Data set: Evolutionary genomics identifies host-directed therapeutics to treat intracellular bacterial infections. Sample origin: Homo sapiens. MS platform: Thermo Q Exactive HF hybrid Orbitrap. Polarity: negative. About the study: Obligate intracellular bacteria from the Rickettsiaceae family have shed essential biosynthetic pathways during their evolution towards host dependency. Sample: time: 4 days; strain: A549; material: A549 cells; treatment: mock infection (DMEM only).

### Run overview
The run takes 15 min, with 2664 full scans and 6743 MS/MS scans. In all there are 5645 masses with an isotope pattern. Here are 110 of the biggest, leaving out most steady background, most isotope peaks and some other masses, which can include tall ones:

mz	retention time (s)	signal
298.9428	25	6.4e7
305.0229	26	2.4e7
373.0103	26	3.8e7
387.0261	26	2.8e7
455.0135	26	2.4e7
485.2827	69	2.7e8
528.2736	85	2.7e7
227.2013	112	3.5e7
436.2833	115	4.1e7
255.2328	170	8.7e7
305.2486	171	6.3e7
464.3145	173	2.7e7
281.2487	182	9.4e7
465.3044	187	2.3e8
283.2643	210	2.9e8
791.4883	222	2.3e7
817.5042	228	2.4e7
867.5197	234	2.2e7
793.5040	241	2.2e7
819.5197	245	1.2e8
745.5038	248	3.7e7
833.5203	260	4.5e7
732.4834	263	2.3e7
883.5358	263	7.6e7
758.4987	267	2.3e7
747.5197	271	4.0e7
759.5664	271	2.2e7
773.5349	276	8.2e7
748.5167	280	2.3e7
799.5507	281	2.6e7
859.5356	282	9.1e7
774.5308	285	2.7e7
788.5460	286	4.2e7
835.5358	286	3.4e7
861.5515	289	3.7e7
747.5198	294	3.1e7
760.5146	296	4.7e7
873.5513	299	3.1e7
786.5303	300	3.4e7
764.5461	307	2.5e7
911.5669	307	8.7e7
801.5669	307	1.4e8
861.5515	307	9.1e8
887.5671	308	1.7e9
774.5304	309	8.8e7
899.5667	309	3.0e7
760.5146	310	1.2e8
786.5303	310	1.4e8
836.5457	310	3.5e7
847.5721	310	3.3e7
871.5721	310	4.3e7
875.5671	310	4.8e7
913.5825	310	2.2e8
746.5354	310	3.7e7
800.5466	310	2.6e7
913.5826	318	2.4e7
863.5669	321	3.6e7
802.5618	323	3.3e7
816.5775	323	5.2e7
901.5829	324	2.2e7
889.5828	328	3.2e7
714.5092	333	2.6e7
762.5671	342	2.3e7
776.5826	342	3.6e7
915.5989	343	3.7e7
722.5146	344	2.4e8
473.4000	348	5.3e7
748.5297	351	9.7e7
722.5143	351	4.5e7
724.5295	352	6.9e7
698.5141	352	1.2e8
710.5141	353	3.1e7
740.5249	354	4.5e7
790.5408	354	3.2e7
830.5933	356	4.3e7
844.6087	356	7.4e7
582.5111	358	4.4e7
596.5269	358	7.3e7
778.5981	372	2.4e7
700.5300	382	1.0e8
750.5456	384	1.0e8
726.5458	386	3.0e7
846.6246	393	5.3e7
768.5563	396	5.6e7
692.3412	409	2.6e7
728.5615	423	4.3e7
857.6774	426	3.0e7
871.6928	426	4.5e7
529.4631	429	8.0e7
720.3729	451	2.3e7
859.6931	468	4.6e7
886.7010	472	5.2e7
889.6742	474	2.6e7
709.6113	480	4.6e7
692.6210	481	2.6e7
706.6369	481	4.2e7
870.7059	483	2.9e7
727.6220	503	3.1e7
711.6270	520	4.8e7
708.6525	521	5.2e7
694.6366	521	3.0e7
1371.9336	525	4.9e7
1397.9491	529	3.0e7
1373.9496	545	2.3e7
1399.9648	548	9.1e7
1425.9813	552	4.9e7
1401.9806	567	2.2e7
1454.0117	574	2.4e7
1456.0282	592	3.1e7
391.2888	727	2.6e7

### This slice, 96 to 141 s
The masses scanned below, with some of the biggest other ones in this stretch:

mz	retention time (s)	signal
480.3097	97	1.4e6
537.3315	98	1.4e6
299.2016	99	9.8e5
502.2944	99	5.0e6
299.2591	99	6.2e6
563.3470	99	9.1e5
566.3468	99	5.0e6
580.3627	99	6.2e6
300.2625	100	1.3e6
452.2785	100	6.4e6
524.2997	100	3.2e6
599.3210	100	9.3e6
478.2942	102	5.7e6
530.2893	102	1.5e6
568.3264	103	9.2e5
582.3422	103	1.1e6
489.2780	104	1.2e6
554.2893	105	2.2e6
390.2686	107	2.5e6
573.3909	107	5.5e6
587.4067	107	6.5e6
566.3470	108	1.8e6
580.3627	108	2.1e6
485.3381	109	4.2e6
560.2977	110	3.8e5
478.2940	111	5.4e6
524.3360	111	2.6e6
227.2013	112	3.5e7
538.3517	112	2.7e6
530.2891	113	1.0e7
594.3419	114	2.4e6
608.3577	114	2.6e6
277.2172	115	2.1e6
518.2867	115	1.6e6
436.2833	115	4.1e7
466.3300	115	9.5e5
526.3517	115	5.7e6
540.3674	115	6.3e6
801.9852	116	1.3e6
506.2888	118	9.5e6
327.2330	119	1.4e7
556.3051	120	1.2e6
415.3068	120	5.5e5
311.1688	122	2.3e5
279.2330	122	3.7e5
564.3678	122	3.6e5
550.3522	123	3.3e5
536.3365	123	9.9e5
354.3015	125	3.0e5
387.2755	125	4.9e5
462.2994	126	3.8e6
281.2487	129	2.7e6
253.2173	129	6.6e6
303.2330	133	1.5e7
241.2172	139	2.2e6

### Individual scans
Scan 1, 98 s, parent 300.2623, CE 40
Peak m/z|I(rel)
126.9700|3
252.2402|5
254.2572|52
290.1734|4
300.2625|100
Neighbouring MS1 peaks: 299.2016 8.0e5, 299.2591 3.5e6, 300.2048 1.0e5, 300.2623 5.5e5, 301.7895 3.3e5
Ion formula C18H35O3-; adduct and structure open. What was isolated is the M+1 isotope of that ion.

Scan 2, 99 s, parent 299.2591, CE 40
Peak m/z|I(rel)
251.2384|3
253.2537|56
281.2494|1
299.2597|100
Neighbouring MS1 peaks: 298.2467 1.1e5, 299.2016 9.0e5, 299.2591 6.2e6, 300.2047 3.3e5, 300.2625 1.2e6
Ion formula C18H35O3-; adduct and structure open. Likely class: Fatty Acyls.
Fragment ions:
  299.2597: precursor
  253.2537: C17H33O- (CH2O2 lost)
  251.2384: C17H31O- (CH4O2 lost)

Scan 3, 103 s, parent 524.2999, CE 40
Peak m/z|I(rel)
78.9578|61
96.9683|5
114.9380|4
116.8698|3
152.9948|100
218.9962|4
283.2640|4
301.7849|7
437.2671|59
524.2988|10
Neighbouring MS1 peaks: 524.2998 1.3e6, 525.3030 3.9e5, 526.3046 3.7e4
Ion formula C24H47NO9P-; adduct and structure open. Likely class: Glycerophospholipids.
Fragment ions:
  524.2988: precursor
  437.2671: C21H42O7P- (C3H5NO2 lost)
  152.9948: C3H6O5P-

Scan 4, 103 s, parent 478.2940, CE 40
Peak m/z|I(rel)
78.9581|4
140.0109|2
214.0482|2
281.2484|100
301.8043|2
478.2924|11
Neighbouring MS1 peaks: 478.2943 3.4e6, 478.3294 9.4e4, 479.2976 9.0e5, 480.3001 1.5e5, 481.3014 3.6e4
lysophosphatidylethanolamine; LPE 18:1; C23H46NO7P; [M-H]-. The chain is known only by its carbons and double bonds.
Fragment ions:
  478.2924: precursor
  281.2484: C18H33O2-
  78.9581: O3P-

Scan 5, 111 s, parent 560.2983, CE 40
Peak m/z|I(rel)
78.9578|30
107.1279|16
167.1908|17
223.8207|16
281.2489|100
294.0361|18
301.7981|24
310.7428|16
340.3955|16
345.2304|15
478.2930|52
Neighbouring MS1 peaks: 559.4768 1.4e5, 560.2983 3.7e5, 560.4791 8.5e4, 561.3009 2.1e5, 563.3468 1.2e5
Candidate ion formulas, none certain: C29H42N3O8- 0.18. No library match.

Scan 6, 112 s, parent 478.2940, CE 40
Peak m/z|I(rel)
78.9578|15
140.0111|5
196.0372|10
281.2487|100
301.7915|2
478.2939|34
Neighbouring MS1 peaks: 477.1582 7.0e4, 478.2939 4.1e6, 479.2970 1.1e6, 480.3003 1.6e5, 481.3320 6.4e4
Level 3: LPE 18:1 | C23H46NO7P | [M-H]-. Double-bond position and branching are not determined.
Fragment ions:
  478.2939: precursor
  281.2487: C18H33O2-
  196.0372: C5H11NO5P-
  140.0111: C2H7NO4P-

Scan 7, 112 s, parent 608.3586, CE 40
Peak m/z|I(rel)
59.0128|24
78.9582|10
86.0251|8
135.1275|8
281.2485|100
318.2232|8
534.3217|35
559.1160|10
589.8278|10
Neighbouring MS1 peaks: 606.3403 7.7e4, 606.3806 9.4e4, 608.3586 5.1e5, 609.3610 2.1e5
Ion formula C29H55NO10P-; adduct and structure open. Likely class: Glycerophospholipids.
Fragment ions:
  318.2232: C23H28N-
  281.2485: C18H33O2-
  86.0251: C3H4NO2-
  78.9582: O3P-

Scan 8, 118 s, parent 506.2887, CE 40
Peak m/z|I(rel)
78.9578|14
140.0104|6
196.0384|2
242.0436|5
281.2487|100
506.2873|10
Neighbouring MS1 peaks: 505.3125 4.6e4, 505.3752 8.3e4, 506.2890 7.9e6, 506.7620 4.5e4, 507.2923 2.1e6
Likely formula C24H46NO8P ([M-H]-, ion C24H45NO8P-). Likely class: Glycerophospholipids.
Chance of each structure for C24H46NO8P [M-H]-:
  CCCCCCCCC=CCCCCCCCC(=O)OCC(COP(=O)(O)OCCN)OC=O (in silico), p=15%
  CCCCCCCCC=CCCCCCCCC(=O)OC(COC=O)COP(=O)(O)OCCN (in silico), p=8%
  something else, p=77%
Fragment ions:
  506.2873: precursor
  281.2487: C18H33O2-
  242.0436: C6H13NO7P-

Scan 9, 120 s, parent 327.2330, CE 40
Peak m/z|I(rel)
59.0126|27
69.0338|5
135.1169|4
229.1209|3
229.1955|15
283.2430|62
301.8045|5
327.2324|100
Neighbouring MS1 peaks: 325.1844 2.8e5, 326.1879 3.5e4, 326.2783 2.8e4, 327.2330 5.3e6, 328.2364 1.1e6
Lipid FA 22:6 (C22H32O2, [M-H]-); chains and positions are not fixed.
Fragment ions:
  327.2324: precursor
  283.2430: C21H31- (CO2 lost)
  229.1955: C17H25- (C5H6O2 lost)
  135.1169: C10H15-
  69.0338: C4H5O-

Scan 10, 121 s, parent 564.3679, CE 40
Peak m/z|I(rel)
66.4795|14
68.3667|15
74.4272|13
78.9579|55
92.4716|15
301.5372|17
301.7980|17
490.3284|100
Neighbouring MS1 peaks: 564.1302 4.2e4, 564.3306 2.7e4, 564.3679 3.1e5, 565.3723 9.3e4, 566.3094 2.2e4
A weak lead: LPC O-18:2, C26H52NO6P, [M+CH3COO]-.
Fragment ions:
  490.3284: C25H49NO6P- (C3H6O2 lost)
  78.9579: O3P-

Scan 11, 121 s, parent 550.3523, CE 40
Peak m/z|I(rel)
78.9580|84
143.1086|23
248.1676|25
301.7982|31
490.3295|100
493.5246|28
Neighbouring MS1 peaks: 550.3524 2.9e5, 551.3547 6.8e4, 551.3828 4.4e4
Elutes with scan 10, and together they fit one molecule, C26H52NO6P, as [M+CH3COO]- there and [M+HCOO]- here. That would make the ion C27H53NO8P-.
Fragment ions:
  490.3295: C25H49NO6P- (C2H4O2 lost)
  78.9580: O3P-

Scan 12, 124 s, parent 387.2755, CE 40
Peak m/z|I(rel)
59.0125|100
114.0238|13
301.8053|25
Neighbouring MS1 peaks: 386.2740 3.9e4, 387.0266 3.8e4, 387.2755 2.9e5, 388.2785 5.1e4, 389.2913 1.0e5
Tentative composition C21H39O6-. A better scan would help confirm this.

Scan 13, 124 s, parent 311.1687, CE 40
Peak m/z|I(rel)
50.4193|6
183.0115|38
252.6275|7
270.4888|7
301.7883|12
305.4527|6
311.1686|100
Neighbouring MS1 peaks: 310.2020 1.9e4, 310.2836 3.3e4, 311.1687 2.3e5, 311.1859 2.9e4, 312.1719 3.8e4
Likely formula C17H28O3S ([M-H]-, ion C17H27O3S-). A better scan would help confirm this.
Chance of each structure for C17H28O3S [M-H]-:
  4-undecan-3-ylbenzenesulfonic acid, CCCCCCCCC(CC)c1ccc(S(=O)(=O)O)cc1, p=25%
  C11-LAS, CCCCCCC(CCCC)c1ccc(S(=O)(=O)O)cc1, p=9%
  4-undecylbenzenesulfonic acid, CCCCCCCCCCCc1ccc(S(=O)(=O)O)cc1, p=6%
  something else, p=60%
Fragment ions:
  311.1686: precursor
  183.0115: C8H7O3S-

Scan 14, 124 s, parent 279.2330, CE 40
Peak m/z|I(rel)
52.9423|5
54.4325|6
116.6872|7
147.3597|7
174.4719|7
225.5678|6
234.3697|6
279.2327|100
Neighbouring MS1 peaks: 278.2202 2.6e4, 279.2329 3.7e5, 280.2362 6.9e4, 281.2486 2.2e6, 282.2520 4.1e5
Tentative composition C18H31O2-. A better scan would help confirm this.

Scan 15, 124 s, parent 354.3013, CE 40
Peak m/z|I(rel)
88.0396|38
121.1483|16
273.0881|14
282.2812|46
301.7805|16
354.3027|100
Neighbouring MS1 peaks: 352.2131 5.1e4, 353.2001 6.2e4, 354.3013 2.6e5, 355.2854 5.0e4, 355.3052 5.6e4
Tentative composition C21H40NO3-. A better scan would help confirm this.

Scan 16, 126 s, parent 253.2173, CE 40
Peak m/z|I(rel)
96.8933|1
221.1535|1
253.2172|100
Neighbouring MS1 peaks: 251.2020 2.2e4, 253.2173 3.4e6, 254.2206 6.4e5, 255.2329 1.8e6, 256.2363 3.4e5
Tentative composition C16H29O2-. A better scan would help confirm this.

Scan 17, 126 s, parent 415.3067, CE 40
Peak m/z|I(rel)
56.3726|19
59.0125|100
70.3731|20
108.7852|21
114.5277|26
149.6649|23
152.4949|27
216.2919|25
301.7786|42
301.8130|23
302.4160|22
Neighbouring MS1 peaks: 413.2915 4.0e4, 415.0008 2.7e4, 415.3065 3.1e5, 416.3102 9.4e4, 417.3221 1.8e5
Tentative composition C23H43O6-. A better scan would help confirm this. Some main peaks are unassigned, so the spectrum may be mixed.

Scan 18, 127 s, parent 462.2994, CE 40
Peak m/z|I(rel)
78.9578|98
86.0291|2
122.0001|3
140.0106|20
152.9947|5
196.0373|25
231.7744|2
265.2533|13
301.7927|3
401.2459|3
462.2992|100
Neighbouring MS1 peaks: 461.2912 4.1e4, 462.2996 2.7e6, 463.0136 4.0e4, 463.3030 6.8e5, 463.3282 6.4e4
Ion formula C23H45NO6P-; adduct and structure open.

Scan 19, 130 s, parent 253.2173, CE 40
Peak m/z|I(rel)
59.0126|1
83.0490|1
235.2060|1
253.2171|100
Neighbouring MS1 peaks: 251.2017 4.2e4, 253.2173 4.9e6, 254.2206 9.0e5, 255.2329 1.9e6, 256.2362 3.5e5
Tentative composition C16H29O2-. A better scan would help confirm this.

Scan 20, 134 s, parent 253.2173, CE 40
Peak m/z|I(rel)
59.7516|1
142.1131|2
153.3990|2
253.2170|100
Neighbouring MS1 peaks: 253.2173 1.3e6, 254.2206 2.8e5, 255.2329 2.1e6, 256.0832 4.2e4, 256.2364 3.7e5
Tentative composition C16H29O2-. A better scan would help confirm this.

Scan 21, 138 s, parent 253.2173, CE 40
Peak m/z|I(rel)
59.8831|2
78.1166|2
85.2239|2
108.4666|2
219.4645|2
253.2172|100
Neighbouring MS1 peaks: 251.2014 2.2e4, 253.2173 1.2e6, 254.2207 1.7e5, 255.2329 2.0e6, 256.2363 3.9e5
Tentative composition C16H29O2-. A better scan would help confirm this.

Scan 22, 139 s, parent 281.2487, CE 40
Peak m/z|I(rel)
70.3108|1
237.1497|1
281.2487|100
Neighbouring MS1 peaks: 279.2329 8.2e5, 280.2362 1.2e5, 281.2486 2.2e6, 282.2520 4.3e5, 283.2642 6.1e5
Tentative composition C18H33O2-. A better scan would help confirm this.

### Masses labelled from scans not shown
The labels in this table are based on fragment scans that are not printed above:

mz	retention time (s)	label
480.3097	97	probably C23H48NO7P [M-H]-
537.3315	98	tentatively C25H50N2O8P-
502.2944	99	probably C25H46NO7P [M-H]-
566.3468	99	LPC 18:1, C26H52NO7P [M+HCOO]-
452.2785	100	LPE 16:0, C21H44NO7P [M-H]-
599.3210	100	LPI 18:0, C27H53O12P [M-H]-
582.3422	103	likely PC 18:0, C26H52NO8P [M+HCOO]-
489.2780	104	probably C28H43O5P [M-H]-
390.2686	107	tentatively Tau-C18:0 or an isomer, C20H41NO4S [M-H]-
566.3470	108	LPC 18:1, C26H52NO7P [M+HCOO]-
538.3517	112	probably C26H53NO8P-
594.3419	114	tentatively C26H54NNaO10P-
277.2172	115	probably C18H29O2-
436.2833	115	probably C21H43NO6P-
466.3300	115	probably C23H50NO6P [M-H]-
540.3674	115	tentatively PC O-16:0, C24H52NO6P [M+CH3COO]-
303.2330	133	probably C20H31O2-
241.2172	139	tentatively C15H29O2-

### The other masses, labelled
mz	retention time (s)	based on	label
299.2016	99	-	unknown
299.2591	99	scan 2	C18H35O3-
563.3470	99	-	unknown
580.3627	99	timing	probably [M+CH3COO]- of the molecule that gives 566.3468 (LPC 18:1)
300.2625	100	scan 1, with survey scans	probably an isotope peak of 299.2591
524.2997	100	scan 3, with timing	probably [M+HCOO]- of the molecule that gives 478.2942 (LPE 18:1)
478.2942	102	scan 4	LPE 18:1, C23H46NO7P [M-H]-
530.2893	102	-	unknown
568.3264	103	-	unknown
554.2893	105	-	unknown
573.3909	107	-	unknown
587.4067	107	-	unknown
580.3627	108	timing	probably [M+CH3COO]- of the molecule that gives 566.3470 (LPC 18:1)
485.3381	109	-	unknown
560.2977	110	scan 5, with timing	probably [M-H+CH3COONa]- of the molecule that gives 478.2940 (LPE 18:1)
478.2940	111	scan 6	LPE 18:1, C23H46NO7P [M-H]-
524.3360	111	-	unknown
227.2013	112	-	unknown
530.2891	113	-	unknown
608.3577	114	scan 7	C29H55NO10P-
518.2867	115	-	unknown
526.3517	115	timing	probably [M+HCOO]- of the molecule that gives 540.3674 (tentatively PC O-16:0)
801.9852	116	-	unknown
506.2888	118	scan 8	probably C24H46NO8P [M-H]-
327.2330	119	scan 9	FA 22:6, C22H32O2 [M-H]-
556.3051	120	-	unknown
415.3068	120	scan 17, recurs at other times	tentatively C23H43O6- (the spectrum may be mixed) (perhaps background, or a peak's tail)
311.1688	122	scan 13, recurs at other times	probably C17H28O3S [M-H]- (perhaps background, or a peak's tail)
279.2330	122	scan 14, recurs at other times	tentatively C18H31O2- (perhaps background, or a peak's tail)
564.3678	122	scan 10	tentatively LPC O-18:2, C26H52NO6P [M+CH3COO]-
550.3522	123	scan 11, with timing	probably [M+HCOO]- of the molecule that gives 564.3678 (tentatively LPC O-18:2)
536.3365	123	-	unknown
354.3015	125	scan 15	tentatively C21H40NO3-
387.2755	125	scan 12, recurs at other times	tentatively C21H39O6- (perhaps background, or a peak's tail)
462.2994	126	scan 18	probably C23H45NO6P-
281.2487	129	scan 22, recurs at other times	tentatively C18H33O2- (perhaps background, or a peak's tail)
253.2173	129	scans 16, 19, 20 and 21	tentatively C16H29O2-

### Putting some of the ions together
- At 99 s, 2 masses probably come from one molecule, LPC 18:1 (C26H52NO7P): 566.3468 [M+HCOO]- and 580.3627 [M+CH3COO]-.
- At 102 s, 2 masses probably come from one molecule, LPE 18:1 (C23H46NO7P): 478.2942 [M-H]- and 524.2997 [M+HCOO]-.
- At 108 s, 2 masses probably come from one molecule, LPC 18:1 (C26H52NO7P): 566.3470 [M+HCOO]- and 580.3627 [M+CH3COO]-.
- At 111 s, 2 masses probably come from one molecule, LPE 18:1 (C23H46NO7P): 478.2940 [M-H]- and 560.2977 [M-H+CH3COONa]-.
- At 115 s, 2 masses probably come from one molecule, tentatively PC O-16:0 (C24H52NO6P): 540.3674 [M+CH3COO]- and 526.3517 [M+HCOO]-.
- At 122 s, 2 masses probably come from one molecule, tentatively LPC O-18:2 (C26H52NO6P): 564.3678 [M+CH3COO]- and 550.3522 [M+HCOO]-.